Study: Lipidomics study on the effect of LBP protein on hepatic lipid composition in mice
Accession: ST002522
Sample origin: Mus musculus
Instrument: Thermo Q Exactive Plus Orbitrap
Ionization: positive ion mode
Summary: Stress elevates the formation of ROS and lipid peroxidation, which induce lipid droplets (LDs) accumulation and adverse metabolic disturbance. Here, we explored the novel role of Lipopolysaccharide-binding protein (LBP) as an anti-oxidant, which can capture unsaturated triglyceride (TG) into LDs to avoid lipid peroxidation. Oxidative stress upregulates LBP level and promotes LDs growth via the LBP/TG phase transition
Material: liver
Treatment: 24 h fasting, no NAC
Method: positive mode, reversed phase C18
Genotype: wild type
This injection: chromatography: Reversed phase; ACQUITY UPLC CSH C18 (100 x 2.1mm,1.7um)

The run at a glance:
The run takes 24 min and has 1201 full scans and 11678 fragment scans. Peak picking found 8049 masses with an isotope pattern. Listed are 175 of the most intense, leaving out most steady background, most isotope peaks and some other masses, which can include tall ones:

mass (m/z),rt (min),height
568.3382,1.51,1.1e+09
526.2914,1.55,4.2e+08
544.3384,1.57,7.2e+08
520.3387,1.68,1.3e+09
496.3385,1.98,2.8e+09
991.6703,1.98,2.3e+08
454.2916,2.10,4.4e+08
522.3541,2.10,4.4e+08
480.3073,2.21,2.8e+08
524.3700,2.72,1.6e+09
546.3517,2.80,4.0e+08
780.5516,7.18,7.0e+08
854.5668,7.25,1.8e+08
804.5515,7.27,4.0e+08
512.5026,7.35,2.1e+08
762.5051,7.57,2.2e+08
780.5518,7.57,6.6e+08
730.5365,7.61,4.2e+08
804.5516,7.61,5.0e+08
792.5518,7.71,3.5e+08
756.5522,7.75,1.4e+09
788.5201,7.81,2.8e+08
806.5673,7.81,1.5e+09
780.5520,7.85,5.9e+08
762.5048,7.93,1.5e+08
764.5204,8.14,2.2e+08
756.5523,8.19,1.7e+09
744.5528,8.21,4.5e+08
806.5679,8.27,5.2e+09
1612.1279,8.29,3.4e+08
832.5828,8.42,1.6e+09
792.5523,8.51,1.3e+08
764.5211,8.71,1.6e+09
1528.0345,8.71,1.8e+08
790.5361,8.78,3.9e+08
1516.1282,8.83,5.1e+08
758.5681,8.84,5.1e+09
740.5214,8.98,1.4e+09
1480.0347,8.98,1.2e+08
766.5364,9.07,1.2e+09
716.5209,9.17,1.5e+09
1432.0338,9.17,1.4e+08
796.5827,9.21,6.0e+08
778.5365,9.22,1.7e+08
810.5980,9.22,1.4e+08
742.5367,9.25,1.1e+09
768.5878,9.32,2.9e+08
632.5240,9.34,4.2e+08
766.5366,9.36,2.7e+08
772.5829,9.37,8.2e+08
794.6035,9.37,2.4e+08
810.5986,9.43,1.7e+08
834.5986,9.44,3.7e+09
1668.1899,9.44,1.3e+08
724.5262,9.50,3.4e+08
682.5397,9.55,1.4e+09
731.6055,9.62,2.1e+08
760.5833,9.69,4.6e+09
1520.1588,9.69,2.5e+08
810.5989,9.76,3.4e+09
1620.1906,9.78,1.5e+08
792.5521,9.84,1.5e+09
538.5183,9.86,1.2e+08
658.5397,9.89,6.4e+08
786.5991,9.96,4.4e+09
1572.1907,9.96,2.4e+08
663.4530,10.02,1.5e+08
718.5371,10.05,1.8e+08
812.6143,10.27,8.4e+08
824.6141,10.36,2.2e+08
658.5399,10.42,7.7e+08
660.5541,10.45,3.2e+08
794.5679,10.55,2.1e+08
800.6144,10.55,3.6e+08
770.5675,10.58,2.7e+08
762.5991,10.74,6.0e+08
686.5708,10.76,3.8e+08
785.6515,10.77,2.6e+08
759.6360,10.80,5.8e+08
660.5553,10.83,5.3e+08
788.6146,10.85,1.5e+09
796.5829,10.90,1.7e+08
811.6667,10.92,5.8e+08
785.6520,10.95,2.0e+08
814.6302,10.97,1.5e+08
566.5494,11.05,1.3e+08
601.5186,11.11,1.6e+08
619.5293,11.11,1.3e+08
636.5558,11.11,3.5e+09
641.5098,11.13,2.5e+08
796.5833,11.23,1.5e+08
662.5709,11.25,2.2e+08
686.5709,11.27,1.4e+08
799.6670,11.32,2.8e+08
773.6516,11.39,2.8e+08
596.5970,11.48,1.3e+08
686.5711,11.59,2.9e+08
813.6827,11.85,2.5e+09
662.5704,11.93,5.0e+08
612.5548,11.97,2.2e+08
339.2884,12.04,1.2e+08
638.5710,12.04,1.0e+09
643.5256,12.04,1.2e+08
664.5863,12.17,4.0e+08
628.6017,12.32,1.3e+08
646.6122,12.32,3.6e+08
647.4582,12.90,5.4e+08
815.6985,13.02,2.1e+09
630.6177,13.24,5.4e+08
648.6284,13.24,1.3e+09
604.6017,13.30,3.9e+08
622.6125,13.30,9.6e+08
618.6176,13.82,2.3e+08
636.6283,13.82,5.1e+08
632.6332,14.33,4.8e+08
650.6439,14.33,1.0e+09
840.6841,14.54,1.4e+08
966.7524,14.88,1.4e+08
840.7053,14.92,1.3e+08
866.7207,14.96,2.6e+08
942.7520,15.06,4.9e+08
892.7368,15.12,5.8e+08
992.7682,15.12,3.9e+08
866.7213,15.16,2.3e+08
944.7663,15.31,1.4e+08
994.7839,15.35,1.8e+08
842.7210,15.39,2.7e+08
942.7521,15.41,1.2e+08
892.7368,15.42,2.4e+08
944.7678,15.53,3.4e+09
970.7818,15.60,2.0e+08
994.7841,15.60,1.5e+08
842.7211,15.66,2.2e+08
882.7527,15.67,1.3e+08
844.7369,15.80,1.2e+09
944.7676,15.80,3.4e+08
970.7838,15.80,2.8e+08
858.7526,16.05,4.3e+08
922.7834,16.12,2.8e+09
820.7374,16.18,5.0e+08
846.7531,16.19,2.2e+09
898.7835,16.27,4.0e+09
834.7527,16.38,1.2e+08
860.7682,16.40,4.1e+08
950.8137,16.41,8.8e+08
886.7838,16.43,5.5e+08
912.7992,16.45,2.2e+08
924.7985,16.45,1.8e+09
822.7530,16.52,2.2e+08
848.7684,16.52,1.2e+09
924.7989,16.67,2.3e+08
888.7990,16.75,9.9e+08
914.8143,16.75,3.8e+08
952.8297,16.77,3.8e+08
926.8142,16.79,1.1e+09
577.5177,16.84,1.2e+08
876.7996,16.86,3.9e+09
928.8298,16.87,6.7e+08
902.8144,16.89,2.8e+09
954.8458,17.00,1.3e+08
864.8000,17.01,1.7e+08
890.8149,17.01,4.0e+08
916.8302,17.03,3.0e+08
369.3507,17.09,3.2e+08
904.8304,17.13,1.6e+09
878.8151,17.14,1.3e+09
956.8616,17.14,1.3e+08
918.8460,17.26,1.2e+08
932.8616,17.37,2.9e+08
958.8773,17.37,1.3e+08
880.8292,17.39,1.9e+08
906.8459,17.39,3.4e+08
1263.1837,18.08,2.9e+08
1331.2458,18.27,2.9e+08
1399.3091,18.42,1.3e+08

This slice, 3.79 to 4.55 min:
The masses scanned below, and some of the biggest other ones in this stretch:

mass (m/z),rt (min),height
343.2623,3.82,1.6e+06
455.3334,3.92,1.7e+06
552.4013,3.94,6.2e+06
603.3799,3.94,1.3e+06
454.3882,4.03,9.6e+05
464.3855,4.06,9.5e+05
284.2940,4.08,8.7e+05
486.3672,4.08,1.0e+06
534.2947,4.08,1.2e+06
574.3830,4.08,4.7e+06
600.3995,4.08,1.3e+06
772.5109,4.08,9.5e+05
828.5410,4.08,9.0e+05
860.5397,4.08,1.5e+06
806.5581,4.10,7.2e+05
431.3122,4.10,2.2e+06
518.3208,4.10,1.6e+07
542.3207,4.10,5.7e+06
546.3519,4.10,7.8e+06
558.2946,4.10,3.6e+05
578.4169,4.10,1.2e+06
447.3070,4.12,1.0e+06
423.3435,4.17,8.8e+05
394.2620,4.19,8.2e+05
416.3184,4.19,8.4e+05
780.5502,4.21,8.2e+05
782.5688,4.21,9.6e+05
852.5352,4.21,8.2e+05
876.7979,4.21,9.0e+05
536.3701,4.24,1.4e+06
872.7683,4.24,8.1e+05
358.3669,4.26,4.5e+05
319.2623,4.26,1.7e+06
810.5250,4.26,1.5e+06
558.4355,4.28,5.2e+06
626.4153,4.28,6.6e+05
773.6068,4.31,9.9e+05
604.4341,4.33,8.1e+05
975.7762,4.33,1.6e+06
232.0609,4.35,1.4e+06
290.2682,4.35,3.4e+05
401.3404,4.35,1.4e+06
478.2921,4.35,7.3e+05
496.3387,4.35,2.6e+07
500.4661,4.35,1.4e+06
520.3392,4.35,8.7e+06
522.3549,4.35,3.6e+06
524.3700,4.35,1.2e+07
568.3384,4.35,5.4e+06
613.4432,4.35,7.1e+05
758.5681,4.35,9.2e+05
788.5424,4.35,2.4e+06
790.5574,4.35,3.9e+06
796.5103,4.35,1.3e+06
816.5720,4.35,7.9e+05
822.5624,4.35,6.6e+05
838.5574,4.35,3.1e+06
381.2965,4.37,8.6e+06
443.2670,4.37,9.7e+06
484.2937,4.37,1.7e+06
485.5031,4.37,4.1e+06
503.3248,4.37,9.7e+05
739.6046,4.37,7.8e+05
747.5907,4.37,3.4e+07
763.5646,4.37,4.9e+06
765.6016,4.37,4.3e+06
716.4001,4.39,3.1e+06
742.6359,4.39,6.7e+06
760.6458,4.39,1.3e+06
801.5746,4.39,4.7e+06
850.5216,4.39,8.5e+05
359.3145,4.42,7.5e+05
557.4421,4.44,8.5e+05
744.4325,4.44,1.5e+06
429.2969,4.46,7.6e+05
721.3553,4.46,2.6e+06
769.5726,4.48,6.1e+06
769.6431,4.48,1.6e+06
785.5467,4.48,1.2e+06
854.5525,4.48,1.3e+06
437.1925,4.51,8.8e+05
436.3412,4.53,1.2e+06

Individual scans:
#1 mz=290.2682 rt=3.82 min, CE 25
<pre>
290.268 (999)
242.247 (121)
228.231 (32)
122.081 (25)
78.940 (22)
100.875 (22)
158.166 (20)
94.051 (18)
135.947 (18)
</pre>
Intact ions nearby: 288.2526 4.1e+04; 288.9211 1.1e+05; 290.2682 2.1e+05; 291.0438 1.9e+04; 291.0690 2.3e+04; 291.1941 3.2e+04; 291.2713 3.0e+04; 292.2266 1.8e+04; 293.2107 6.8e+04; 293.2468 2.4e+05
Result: Best ion formula, uncertain: C16H36NO3+. Confidence 0.82.
Peak assignments: 290.268 precursor; 242.247 C15H32NO+ (loss of CH4O2); 122.081 C4H12NO3+

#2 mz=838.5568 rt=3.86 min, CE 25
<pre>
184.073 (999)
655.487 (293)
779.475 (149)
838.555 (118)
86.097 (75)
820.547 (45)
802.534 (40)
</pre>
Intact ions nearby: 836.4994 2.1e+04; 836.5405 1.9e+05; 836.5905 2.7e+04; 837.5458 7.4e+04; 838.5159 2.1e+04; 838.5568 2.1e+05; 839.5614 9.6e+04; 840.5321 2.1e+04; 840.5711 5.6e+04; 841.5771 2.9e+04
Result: Composition C46H81NO10P+; not identified further. Confidence 0.97. Likely class: Glycerophospholipids.
Peak assignments: 838.555 precursor; 820.547 C46H79NO9P+ (loss of H2O); 655.487 C41H68O4P+; 184.073 C5H15NO4P+; 86.097 C5H12N+

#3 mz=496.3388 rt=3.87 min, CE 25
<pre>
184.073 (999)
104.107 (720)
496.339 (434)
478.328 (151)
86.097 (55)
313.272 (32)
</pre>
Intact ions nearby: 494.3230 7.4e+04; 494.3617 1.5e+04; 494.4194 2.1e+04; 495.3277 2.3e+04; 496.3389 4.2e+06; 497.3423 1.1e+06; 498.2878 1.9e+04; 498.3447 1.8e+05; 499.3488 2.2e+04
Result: [M+H]+ of LPC 16:0, C24H50NO7P (rule-based lipid annotation). Branching and the place of the chain on the backbone are not determined.
Peak assignments: 496.339 precursor; 478.328 C24H49NO6P+ (loss of H2O); 184.073 C5H15NO4P+; 104.107 C5H14NO+; 86.097 C5H12N+

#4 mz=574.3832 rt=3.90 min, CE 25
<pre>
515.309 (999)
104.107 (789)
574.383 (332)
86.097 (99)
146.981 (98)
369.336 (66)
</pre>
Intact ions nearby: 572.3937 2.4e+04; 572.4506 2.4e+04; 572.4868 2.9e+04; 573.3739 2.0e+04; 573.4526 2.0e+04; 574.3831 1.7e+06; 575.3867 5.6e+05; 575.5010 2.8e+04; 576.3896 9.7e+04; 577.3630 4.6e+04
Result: Ion C28H58NNaO7P+, likely [M+Na]+ of C28H58NO7P; structure open. Confidence 0.98. Likely class: Glycerophospholipids.
Peak assignments: 574.383 precursor; 515.309 C25H49NaO7P+ (loss of C3H9N); 369.336 C23H45O3+; 146.981 C2H5NaO4P+; 104.107 C5H14NO+; 86.097 C5H12N+

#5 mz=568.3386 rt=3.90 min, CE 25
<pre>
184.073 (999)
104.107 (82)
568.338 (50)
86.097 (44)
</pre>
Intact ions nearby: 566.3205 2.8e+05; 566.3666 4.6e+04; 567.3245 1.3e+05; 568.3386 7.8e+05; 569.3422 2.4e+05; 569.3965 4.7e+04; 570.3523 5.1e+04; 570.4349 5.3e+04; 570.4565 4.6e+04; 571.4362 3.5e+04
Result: Fragments are those of a lysophosphatidylcholine. Mass fits LPC 22:6, C30H50NO7P, as [M+H]+. Double-bond position and branching are not determined.
Peak assignments: 568.338 precursor; 184.073 C5H15NO4P+; 104.107 C5H14NO+; 86.097 C5H12N+

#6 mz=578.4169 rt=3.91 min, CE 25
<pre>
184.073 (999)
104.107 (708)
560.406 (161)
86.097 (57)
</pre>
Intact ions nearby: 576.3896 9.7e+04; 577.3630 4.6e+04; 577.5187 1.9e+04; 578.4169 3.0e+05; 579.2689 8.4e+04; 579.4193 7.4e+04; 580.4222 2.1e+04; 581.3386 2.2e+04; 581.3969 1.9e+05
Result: Level 3: LPC 22:1 | C30H60NO7P | [M+H]+. Double-bond position and branching are not determined.
Peak assignments: 560.406 C30H59NO6P+ (loss of H2O); 184.073 C5H15NO4P+; 104.107 C5H14NO+; 86.097 C5H12N+

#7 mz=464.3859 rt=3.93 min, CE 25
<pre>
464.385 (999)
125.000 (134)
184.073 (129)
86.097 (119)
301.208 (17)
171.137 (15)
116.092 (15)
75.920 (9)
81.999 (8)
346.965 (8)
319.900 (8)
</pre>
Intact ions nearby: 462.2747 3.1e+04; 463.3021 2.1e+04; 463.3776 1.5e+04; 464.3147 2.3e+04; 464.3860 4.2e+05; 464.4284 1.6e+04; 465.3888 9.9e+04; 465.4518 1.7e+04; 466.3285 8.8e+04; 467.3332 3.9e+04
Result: Composition C25H55NO4P+; not identified further. Confidence 1.00.
Peak assignments: 464.385 precursor; 184.073 C5H15NO4P+; 125.000 C2H6O4P+; 86.097 C5H12N+

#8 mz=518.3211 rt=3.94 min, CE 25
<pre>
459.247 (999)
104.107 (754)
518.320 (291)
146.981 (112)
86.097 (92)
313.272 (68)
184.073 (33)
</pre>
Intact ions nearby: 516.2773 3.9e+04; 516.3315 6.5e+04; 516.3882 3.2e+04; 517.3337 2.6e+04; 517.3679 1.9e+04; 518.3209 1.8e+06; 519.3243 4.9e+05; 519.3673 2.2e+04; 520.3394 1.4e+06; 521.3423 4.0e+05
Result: Lipid LPC 16:0 (C24H50NO7P, [M+Na]+), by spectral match. Belongs to lysophosphatidylcholine.
Peak assignments: 518.320 precursor; 459.247 C21H41NaO7P+ (loss of C3H9N); 146.981 C2H5NaO4P+; 104.107 C5H14NO+; 86.097 C5H12N+

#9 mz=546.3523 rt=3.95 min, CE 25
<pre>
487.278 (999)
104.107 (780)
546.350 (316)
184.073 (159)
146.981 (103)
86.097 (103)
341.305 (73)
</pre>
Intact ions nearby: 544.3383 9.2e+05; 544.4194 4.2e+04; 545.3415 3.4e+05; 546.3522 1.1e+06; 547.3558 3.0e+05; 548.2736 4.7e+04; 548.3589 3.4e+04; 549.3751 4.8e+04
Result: LPC 18:0, C26H54NO7P, [M+Na]+ (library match). The spectrum gives chain length, not branching or attachment site. (lysophosphatidylcholine).
Peak assignments: 546.350 precursor; 341.305 C21H41O3+; 146.981 C2H5NaO4P+; 104.107 C5H14NO+

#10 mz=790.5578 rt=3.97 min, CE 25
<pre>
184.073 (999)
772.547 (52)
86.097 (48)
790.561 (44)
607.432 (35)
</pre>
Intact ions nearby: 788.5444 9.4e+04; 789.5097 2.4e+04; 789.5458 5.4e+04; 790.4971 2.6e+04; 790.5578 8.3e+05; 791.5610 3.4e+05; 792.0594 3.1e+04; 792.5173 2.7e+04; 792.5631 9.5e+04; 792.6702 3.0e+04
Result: Ion C42H81NO10P+, likely [M+H]+ of C42H80NO10P; structure open. Confidence 0.93. Likely class: Glycerophospholipids.
Peak assignments: 790.561 precursor; 772.547 C42H79NO9P+ (loss of H2O); 184.073 C5H15NO4P+; 86.097 C5H12N+

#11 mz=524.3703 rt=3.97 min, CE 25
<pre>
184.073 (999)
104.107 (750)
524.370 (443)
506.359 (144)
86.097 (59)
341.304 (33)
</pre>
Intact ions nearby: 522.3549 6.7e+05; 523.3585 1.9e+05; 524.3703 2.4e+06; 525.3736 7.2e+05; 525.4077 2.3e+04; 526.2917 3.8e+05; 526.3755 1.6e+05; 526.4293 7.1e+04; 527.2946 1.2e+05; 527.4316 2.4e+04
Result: Lipid: LPC 18:0 (C26H54NO7P, [M+H]+). The spectrum gives chain length, not branching or attachment site.
Peak assignments: 524.370 precursor; 506.359 C26H53NO6P+ (loss of H2O); 184.073 C5H15NO4P+; 104.107 C5H14NO+; 86.097 C5H12N+

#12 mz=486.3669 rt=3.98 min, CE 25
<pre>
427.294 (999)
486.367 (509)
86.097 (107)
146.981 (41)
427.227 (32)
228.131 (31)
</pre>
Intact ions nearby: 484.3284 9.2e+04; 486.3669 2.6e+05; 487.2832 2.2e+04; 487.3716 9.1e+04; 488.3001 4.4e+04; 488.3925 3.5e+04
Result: Composition C25H54NNaO4P+; not identified further. Another ion of the same compound would help confirm this. Confidence 0.98.
Peak assignments: 486.367 precursor; 427.294 C22H45NaO4P+ (loss of C3H9N); 146.981 C2H5NaO4P+; 86.097 C5H12N+

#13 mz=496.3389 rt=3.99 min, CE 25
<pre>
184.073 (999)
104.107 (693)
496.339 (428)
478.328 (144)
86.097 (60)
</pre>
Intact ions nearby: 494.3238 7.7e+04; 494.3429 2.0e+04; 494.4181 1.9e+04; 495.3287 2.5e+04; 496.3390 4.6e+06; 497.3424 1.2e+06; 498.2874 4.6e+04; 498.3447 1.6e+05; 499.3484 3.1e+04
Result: lysophosphatidylcholine; LPC 16:0; C24H50NO7P; [M+H]+. Branching and the place of the chain on the backbone are not determined.
Peak assignments: 496.339 precursor; 478.328 C24H49NO6P+ (loss of H2O); 184.073 C5H15NO4P+; 104.107 C5H14NO+; 86.097 C5H12N+

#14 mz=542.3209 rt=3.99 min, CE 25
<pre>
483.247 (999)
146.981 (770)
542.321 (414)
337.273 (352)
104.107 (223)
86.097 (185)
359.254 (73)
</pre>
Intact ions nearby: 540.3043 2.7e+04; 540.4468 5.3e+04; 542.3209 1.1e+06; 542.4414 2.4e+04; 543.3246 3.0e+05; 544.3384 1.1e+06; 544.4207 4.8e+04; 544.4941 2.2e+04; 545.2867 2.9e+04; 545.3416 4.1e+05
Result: Ion C26H50NNaO7P+, likely [M+Na]+ of C26H50NO7P; structure open. Confidence 0.97. Likely class: Glycerophospholipids.
Peak assignments: 542.321 precursor; 483.247 C23H41NaO7P+ (loss of C3H9N); 337.273 C19H38NaO3+; 146.981 C2H5NaO4P+; 104.107 C5H14NO+; 86.097 C5H12N+

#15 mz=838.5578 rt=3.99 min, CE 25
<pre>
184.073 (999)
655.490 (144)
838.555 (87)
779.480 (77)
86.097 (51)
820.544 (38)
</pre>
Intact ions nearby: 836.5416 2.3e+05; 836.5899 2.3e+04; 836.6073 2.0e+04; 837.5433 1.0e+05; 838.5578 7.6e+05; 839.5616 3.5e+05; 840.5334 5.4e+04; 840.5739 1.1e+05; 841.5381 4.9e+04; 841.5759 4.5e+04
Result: Composition C46H81NO10P+; not identified further. Confidence 0.97. Likely class: Glycerophospholipids.
Peak assignments: 838.555 precursor; 655.490 C34H72O9P+; 184.073 C5H15NO4P+; 86.097 C5H12N+

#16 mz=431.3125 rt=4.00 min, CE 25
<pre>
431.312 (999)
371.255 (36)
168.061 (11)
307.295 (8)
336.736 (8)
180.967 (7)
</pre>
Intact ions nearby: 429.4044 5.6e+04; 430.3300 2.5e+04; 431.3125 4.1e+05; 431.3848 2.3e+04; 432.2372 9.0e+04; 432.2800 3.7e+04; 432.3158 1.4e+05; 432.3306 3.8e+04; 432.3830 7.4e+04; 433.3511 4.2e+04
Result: Composition C25H44NaO4+; not identified further. Another ion of the same compound would help confirm this. Confidence 0.98.
Peak assignments: 431.312 precursor; 371.255 C22H36NaO3+ (loss of C3H8O)

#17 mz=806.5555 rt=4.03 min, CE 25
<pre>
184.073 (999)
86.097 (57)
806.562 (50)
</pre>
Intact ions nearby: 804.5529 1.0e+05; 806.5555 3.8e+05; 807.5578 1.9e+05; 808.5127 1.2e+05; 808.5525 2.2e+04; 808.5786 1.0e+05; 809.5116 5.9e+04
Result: Composition C42H81NO11P+; not identified further. Confidence 0.96. Likely class: Glycerophospholipids.
Peak assignments: 806.562 precursor; 184.073 C5H15NO4P+; 86.097 C5H12N+

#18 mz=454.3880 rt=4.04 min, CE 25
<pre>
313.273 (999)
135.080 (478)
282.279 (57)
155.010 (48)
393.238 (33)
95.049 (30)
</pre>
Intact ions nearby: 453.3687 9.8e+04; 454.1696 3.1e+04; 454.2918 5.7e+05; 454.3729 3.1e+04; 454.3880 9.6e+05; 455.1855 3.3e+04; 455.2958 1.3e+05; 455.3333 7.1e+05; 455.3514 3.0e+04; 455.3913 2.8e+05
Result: Best ion formula, uncertain: C27H52NO4+. The call may need more than this one scan.

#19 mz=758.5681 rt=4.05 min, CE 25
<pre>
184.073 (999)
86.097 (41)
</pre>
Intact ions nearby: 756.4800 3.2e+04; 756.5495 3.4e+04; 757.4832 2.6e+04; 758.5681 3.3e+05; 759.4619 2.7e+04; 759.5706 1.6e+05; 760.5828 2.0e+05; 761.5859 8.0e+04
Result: Level 3: PC 34:2 | C42H80NO8P | [M+H]+. Only the total of carbons and double bonds is known.
Peak assignments: 184.073 C5H15NO4P+; 86.097 C5H12N+

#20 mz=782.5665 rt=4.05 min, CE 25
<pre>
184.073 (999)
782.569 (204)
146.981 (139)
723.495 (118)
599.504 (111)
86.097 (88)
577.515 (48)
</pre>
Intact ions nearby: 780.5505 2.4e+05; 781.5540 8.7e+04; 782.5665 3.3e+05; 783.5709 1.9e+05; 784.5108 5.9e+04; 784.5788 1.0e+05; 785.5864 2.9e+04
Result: Composition C42H82NNaO8P+; not identified further. Confidence 0.97. Likely class: Glycerophospholipids.
Peak assignments: 782.569 precursor; 723.495 C39H73NaO8P+ (loss of C3H9N); 146.981 C2H5NaO4P+; 86.097 C5H12N+

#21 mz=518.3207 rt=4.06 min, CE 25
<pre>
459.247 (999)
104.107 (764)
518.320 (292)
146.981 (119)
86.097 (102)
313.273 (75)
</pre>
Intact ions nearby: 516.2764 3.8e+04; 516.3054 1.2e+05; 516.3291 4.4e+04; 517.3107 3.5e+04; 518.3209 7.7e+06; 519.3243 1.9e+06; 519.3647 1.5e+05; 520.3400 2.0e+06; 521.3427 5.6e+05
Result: LPC 16:0, C24H50NO7P, [M+Na]+ (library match). The spectrum gives chain length, not branching or attachment site. (lysophosphatidylcholine).
Peak assignments: 518.320 precursor; 146.981 C2H5NaO4P+; 104.107 C5H14NO+; 86.097 C5H12N+

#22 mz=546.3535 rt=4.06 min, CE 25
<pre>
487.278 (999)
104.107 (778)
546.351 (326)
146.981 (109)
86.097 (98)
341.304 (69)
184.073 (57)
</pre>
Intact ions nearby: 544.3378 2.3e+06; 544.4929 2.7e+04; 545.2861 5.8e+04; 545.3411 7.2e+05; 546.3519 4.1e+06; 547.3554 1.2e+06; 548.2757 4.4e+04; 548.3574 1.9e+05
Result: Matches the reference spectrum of LPC 18:0: C26H54NO7P, ion [M+Na]+. (lysophosphatidylcholine).
Peak assignments: 546.351 precursor; 146.981 C2H5NaO4P+; 104.107 C5H14NO+; 86.097 C5H12N+

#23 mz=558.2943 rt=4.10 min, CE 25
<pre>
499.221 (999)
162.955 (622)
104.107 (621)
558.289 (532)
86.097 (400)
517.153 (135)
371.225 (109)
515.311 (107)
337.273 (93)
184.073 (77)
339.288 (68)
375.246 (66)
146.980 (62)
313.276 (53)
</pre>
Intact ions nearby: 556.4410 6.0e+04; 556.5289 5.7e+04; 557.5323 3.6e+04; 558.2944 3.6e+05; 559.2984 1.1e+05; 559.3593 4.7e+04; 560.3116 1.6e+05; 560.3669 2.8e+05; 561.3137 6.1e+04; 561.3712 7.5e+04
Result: Losses from the precursor: C3H9N to 499.221. Small ions: 104.107 C5H14NO+, 86.097 C5H12N+. Ranked ion formulas (unconfirmed): C29H46NNaO6P+, score 0.11.

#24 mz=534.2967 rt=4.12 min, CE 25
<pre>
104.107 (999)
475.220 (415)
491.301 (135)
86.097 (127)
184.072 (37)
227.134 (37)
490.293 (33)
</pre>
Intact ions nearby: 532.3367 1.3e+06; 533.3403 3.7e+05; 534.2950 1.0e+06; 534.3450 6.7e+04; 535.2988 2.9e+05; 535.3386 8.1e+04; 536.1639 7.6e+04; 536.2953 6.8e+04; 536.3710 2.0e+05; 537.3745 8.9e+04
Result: Small ions: 104.107 C5H14NO+, 86.097 C5H12N+.

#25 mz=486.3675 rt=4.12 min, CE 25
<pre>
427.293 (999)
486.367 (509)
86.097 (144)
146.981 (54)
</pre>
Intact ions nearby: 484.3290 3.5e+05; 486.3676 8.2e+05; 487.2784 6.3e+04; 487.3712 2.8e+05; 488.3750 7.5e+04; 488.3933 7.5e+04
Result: Composition C25H54NNaO4P+; not identified further. Another ion of the same compound would help confirm this.

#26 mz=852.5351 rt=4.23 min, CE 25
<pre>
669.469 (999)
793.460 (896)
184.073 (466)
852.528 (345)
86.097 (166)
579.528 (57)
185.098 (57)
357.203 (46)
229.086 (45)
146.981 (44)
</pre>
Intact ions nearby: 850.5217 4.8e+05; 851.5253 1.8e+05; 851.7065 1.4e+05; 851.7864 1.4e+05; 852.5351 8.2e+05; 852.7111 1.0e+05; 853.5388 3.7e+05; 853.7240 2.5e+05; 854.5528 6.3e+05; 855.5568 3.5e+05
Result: Best ion formula, uncertain: C46H79NO11P+. Another ion of the same compound would help confirm this. Confidence 0.62.
Peak assignments: 669.469 C34H70O10P+; 357.203 C15H34O7P+; 229.086 C14H13O3+; 184.073 C5H15NO4P+; 86.097 C5H12N+

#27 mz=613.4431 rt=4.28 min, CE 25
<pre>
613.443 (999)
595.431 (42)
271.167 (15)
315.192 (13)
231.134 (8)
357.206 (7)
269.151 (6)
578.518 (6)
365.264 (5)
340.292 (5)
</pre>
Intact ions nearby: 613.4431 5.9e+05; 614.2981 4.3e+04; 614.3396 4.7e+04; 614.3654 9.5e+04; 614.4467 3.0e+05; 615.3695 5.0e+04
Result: Best ion formula, uncertain: C36H62NaO6+. A better scan would help confirm this.

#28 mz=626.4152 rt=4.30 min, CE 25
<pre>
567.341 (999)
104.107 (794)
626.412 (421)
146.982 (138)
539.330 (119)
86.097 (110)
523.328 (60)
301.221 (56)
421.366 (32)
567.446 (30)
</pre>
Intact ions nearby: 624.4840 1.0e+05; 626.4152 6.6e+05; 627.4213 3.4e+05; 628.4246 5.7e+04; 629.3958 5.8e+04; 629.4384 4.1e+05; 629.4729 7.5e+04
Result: Best ion formula, uncertain: C32H62NNaO7P+. Confidence 0.67. Likely class: Glycerophospholipids.
Peak assignments: 626.412 precursor; 567.341 C29H53NaO7P+ (loss of C3H9N); 146.982 C2H5NaO4P+; 104.107 C5H14NO+; 86.097 C5H12N+

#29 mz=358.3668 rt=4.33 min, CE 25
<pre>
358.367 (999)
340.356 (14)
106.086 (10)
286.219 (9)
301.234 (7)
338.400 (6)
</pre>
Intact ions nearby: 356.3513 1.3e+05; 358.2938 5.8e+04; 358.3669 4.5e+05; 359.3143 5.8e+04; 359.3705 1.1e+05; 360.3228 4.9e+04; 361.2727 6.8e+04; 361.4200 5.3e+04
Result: Best ion formula, uncertain: C22H48NO2+.

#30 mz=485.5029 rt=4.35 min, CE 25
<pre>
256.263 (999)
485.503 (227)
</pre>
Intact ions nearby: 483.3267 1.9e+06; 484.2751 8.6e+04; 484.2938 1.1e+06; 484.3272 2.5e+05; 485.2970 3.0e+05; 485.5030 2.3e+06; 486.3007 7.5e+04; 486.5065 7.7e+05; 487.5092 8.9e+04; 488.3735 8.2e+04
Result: Best ion formula, uncertain: C30H65N2O2+.

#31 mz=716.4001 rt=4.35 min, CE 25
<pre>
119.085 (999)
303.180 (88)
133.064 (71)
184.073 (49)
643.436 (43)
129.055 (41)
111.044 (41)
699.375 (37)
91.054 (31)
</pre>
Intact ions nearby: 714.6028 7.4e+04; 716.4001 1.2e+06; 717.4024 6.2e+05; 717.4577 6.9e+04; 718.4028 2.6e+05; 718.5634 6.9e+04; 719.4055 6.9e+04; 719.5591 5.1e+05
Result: Small ions: 119.085 C9H11+.

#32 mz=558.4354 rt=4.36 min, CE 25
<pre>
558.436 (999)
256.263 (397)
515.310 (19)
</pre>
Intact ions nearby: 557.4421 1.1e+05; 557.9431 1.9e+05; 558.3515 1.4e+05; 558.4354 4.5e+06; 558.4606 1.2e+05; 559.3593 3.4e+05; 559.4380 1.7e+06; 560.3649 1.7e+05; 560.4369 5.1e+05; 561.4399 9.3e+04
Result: Ranked ion formulas (unconfirmed): C31H60NO7+, score 0.87. If right, neutral C31H59NO7, [M+H]+.

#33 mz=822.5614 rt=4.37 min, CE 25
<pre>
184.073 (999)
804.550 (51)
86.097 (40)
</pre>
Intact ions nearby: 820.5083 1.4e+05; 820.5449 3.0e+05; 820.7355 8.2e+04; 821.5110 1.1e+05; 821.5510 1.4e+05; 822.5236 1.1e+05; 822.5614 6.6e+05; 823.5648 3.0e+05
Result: Probably PC 38:6;O, C46H80NO9P, as [M+H]+. Confidence 0.88.
Peak assignments: 184.073 C5H15NO4P+; 86.097 C5H12N+

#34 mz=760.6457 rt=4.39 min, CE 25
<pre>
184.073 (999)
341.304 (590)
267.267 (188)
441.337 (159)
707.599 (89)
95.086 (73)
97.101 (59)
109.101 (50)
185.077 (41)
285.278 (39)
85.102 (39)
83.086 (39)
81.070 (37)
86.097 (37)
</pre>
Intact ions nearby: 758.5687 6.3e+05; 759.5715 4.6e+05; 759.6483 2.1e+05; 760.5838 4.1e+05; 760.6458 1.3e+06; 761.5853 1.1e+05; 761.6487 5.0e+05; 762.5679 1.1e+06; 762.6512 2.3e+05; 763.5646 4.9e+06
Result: Small ions: 109.101 C8H13+, 97.101 C7H13+, 95.086 C7H11+.

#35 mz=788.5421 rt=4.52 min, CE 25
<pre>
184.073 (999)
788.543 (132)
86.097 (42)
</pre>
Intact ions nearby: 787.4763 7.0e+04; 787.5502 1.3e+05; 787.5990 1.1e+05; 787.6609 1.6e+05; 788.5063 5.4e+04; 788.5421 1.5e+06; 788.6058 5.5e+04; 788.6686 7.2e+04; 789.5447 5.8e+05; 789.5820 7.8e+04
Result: Probably PS 36:2, C42H78NO10P, as [M+H]+. Confidence 0.84.
Peak assignments: 788.543 precursor; 184.073 C5H15NO4P+; 86.097 C5H12N+

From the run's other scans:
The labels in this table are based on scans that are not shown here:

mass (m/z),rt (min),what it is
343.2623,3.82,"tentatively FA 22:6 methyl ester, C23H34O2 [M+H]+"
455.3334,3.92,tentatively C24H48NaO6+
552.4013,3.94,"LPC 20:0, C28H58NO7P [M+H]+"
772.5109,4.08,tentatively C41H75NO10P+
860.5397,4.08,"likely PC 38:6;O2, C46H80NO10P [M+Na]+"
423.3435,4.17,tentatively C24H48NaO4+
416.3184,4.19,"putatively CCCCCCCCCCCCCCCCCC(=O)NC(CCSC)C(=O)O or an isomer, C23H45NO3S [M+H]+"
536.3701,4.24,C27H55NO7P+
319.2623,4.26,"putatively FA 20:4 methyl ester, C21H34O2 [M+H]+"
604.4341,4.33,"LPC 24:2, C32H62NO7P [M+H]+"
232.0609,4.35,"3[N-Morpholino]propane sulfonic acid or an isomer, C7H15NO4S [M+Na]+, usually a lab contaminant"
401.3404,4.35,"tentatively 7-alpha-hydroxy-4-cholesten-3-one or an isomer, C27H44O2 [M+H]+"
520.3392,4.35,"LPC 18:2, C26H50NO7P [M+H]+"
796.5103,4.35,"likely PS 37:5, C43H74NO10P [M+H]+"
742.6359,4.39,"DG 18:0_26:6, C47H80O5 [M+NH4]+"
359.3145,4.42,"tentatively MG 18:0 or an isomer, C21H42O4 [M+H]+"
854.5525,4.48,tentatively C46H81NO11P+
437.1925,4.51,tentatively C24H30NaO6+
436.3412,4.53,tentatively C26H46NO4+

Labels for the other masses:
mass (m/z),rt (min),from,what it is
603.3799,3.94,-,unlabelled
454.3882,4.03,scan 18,tentatively C27H52NO4+
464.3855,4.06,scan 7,C25H55NO4P+
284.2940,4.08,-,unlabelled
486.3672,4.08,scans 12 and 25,probably C25H54NNaO4P+
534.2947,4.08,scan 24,unlabelled
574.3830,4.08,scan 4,probably C28H58NO7P [M+Na]+
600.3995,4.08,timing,probably [M+Na]+ of the molecule that gives 578.4169 (LPC 22:1)
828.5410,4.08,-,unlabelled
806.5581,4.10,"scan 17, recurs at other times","C42H81NO11P+ (perhaps background, or a peak's tail)"
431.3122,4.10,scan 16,probably C25H44NaO4+
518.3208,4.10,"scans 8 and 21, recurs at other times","putatively LPC 16:0, C24H50NO7P [M+Na]+ (perhaps background, or a peak's tail)"
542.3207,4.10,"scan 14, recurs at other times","probably C26H50NO7P [M+Na]+ (perhaps background, or a peak's tail)"
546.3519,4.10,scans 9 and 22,"putatively LPC 18:0, C26H54NO7P [M+Na]+"
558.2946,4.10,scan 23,unlabelled
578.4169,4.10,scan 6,"LPC 22:1, C30H60NO7P [M+H]+"
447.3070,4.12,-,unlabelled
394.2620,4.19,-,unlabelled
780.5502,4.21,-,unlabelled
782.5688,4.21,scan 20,C42H82NNaO8P+
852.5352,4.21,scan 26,tentatively C46H79NO11P+
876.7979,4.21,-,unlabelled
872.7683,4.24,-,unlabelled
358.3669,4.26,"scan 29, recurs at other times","tentatively C22H48NO2+ (perhaps background, or a peak's tail)"
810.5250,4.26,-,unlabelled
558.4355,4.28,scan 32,unlabelled
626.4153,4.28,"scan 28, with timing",probably [M+Na]+ of the molecule that gives 604.4341 (LPC 24:2)
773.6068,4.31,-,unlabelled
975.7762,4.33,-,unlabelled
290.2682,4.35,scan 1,tentatively C16H36NO3+
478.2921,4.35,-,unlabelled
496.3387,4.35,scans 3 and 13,"LPC 16:0, C24H50NO7P [M+H]+"
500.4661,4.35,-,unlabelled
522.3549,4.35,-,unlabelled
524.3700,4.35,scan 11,"LPC 18:0, C26H54NO7P [M+H]+"
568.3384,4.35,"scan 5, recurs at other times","LPC 22:6, C30H50NO7P [M+H]+ (perhaps background, or a peak's tail)"
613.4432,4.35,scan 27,tentatively C36H62NaO6+
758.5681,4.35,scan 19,"PC 34:2, C42H80NO8P [M+H]+"
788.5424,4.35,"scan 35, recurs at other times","likely PS 36:2, C42H78NO10P [M+H]+ (perhaps background, or a peak's tail)"
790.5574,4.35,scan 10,probably C42H80NO10P [M+H]+
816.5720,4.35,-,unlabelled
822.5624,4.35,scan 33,"likely PC 38:6;O, C46H80NO9P [M+H]+"
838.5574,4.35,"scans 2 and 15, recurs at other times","C46H81NO10P+ (perhaps background, or a peak's tail)"
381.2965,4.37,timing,probably [M+Na]+ of the molecule that gives 359.3145 (tentatively MG 18:0 or an isomer)
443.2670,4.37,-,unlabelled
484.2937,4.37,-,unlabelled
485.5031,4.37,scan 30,tentatively C30H65N2O2+
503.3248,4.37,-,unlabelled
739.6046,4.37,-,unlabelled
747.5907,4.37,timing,probably [M+Na]+ of the molecule that gives 742.6359 (DG 18:0_26:6)
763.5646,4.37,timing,probably [M+K]+ of the molecule that gives 742.6359 (DG 18:0_26:6)
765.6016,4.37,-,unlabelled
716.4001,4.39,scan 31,unlabelled
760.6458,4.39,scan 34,unlabelled
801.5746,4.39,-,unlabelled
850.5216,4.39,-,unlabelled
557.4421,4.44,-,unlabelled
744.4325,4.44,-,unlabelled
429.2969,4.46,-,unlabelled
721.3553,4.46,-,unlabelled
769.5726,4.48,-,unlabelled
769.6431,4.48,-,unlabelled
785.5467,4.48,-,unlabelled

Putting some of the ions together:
- At 4.10 min, 2 masses probably come from one molecule, LPC 22:1 (C30H60NO7P): 578.4169 [M+H]+ and 600.3995 [M+Na]+.
- At 4.33 min, 2 masses probably come from one molecule, LPC 24:2 (C32H62NO7P): 604.4341 [M+H]+ and 626.4153 [M+Na]+.
- At 4.39 min, 3 masses probably come from one molecule, DG 18:0_26:6 (C47H80O5): 742.6359 [M+NH4]+, 747.5907 [M+Na]+ and 763.5646 [M+K]+.
- At 4.42 min, 2 masses probably come from one molecule, tentatively MG 18:0 or an isomer (C21H42O4): 359.3145 [M+H]+ and 381.2965 [M+Na]+.